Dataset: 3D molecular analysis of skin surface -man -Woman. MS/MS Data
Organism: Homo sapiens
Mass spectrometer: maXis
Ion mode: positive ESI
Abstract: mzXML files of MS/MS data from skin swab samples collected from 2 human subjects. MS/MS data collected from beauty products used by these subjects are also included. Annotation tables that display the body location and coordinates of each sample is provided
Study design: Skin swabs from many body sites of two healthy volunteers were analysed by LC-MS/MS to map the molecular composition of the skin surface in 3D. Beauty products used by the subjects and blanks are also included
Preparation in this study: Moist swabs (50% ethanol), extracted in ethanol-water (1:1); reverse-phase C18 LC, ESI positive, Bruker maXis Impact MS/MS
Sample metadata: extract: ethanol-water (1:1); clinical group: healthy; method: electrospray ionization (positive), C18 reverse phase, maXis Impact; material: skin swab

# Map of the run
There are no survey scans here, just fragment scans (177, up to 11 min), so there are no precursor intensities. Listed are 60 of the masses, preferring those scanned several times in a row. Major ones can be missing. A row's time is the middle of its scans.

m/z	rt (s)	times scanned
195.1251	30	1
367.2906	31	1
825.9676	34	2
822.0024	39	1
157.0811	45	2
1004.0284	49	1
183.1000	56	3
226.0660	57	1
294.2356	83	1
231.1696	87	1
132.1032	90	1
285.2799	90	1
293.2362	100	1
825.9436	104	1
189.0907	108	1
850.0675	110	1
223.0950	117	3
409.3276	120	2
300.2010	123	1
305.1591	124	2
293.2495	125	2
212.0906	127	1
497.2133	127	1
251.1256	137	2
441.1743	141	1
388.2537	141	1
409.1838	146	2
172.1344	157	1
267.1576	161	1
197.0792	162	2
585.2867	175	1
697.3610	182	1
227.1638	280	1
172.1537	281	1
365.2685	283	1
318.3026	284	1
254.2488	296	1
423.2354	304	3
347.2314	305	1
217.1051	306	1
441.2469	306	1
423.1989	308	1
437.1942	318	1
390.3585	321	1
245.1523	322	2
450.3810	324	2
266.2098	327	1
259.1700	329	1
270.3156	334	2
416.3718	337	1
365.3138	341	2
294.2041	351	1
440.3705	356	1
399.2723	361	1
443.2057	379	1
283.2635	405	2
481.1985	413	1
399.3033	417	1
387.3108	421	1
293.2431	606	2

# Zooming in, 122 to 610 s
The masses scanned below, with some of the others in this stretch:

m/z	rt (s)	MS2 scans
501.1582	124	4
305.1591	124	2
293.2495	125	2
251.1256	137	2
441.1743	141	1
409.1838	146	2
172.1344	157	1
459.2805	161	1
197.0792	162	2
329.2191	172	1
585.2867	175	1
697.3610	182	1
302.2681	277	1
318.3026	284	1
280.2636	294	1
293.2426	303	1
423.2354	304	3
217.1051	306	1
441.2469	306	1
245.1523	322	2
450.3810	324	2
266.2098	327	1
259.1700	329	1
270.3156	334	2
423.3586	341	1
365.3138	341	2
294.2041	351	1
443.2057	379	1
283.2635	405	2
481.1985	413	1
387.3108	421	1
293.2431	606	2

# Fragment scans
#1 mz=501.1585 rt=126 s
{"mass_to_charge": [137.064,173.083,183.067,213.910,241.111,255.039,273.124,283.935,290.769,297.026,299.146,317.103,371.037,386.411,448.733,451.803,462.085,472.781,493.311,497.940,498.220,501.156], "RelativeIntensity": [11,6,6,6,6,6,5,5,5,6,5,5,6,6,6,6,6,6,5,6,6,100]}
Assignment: Ion formula probably C20H30NaO13+. Another ion of the same compound would help confirm this.

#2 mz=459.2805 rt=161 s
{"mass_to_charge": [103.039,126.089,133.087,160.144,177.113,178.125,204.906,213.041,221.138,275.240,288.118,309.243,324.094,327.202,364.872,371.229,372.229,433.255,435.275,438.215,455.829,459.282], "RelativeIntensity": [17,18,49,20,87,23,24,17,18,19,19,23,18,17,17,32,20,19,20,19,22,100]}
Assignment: Peaks explained: 177.113 C8H17O4+, 133.087 C6H13O3+. [M+H]+ of C20H42O11; best candidate, uncertain: decaethylene glycol, OCCOCCOCCOCCOCCOCCOCCOCCOCCOCCO. Much of the strong signal is not assigned to this ion.

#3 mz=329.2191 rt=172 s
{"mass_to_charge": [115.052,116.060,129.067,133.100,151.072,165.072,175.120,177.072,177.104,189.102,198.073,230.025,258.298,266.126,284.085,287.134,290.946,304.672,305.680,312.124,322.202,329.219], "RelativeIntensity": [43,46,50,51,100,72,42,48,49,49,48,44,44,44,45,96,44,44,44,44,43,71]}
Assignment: Ion formula probably C15H29N4O4+. The call may need more than this one scan. Much of the strong signal is not assigned to this ion.

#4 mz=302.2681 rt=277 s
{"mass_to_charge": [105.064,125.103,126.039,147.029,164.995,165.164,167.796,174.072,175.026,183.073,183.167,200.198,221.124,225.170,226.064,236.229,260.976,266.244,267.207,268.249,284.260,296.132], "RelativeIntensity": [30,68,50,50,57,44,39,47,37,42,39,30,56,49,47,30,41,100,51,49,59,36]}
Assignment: Ion formula probably C17H36NO3+. A better scan would help confirm this. Much of the strong signal is not assigned to this ion.

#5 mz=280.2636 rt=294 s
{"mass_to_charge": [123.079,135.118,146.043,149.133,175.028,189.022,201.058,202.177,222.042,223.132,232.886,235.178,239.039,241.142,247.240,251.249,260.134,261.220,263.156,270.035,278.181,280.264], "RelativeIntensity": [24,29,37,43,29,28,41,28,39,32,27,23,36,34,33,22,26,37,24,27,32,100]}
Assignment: Ion formula probably C18H34NO+. Another ion of the same compound would help confirm this. Much of the strong signal is not assigned to this ion.

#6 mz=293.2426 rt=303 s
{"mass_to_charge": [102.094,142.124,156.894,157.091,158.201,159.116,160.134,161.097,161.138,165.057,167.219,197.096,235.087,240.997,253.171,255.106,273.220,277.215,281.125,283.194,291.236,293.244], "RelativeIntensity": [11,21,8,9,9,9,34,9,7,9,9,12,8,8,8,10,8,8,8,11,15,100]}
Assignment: [M+H]+ of C14H32N2O4; best candidate, uncertain: Edetol, CC(O)CN(CCN(CC(C)O)CC(C)O)CC(C)O.

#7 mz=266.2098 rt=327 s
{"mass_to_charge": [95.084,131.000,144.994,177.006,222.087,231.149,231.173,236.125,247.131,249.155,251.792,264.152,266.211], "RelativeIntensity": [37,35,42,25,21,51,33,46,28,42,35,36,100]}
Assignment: Ion formula probably C14H29NNaO2+. Another ion of the same compound would help confirm this.

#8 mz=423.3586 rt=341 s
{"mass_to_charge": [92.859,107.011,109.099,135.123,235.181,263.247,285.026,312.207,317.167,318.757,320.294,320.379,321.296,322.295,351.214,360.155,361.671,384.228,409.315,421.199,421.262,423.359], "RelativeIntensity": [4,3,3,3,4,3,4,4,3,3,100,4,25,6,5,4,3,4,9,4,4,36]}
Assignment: Ion formula probably C25H47N2O3+.
Chance of each structure:
CCCCCCC(O)CC=CCCCCCCCC(=O)NCCC[N+](C)(C)CC(=O)[O-] as [M+H-H2O]+ 38%
CCCCCC=CCC=CCCCCCCCC(=O)NCCC[N+](C)(C)CC(=O)[O-] as [M+H]+ 7%
none of these 55%

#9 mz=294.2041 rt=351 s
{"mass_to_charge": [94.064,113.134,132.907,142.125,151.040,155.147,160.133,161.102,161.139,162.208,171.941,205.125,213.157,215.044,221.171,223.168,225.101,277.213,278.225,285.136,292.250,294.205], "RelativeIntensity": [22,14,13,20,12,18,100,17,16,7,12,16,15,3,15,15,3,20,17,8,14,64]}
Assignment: Ion formula probably C15H29NNaO3+. Another ion of the same compound would help confirm this.

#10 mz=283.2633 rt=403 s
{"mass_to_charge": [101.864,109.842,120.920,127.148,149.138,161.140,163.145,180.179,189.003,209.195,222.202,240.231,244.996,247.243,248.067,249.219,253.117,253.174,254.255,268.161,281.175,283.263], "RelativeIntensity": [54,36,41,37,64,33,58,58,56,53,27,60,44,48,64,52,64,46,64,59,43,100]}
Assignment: Ion formula probably C18H35O2+. Another ion of the same compound would help confirm this. Much of the strong signal is not assigned to this ion.

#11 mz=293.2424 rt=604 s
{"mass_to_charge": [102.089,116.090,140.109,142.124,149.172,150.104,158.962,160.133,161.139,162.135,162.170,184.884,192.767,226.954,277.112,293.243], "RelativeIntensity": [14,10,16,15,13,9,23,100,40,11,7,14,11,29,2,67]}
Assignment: Likely Edetol, CC(O)CN(CCN(CC(C)O)CC(C)O)CC(C)O (C14H32N2O4, [M+H]+).

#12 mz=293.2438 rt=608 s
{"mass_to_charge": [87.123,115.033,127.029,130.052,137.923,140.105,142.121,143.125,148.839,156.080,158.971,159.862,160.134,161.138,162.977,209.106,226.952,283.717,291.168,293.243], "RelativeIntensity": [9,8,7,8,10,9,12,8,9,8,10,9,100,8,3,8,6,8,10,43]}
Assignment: Likely Edetol, CC(O)CN(CCN(CC(C)O)CC(C)O)CC(C)O or a close isomer (C14H32N2O4, [M+H]+).
Chance of each structure for C14H32N2O4 [M+H]+:
Edetol, CC(O)CN(CCN(CC(C)O)CC(C)O)CC(C)O 47%
OCCCN(CCCO)CCN(CCCO)CCCO 10%
none of these 43%

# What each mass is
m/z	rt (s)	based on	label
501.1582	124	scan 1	tentatively C20H30NaO13+
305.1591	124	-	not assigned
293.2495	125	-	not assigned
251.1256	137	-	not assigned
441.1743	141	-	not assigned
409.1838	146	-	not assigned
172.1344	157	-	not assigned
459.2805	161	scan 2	tentatively decaethylene glycol, C20H42O11 [M+H]+ (the spectrum may be mixed), usually a lab contaminant
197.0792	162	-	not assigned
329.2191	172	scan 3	tentatively C15H29N4O4+ (the spectrum may be mixed)
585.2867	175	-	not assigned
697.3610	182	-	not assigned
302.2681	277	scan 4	tentatively C17H36NO3+ (the spectrum may be mixed)
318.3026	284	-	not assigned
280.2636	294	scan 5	tentatively C18H34NO+ (the spectrum may be mixed)
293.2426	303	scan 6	tentatively Edetol, C14H32N2O4 [M+H]+, usually a lab contaminant
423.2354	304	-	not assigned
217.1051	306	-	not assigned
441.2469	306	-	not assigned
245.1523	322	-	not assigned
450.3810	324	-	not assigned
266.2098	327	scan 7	tentatively C14H29NNaO2+
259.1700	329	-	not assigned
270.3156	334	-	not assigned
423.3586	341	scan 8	tentatively C25H47N2O3+
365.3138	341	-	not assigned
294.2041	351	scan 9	tentatively C15H29NNaO3+
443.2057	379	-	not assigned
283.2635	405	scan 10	tentatively C18H35O2+ (the spectrum may be mixed)
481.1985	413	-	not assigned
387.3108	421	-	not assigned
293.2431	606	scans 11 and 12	likely Edetol, C14H32N2O4 [M+H]+, usually a lab contaminant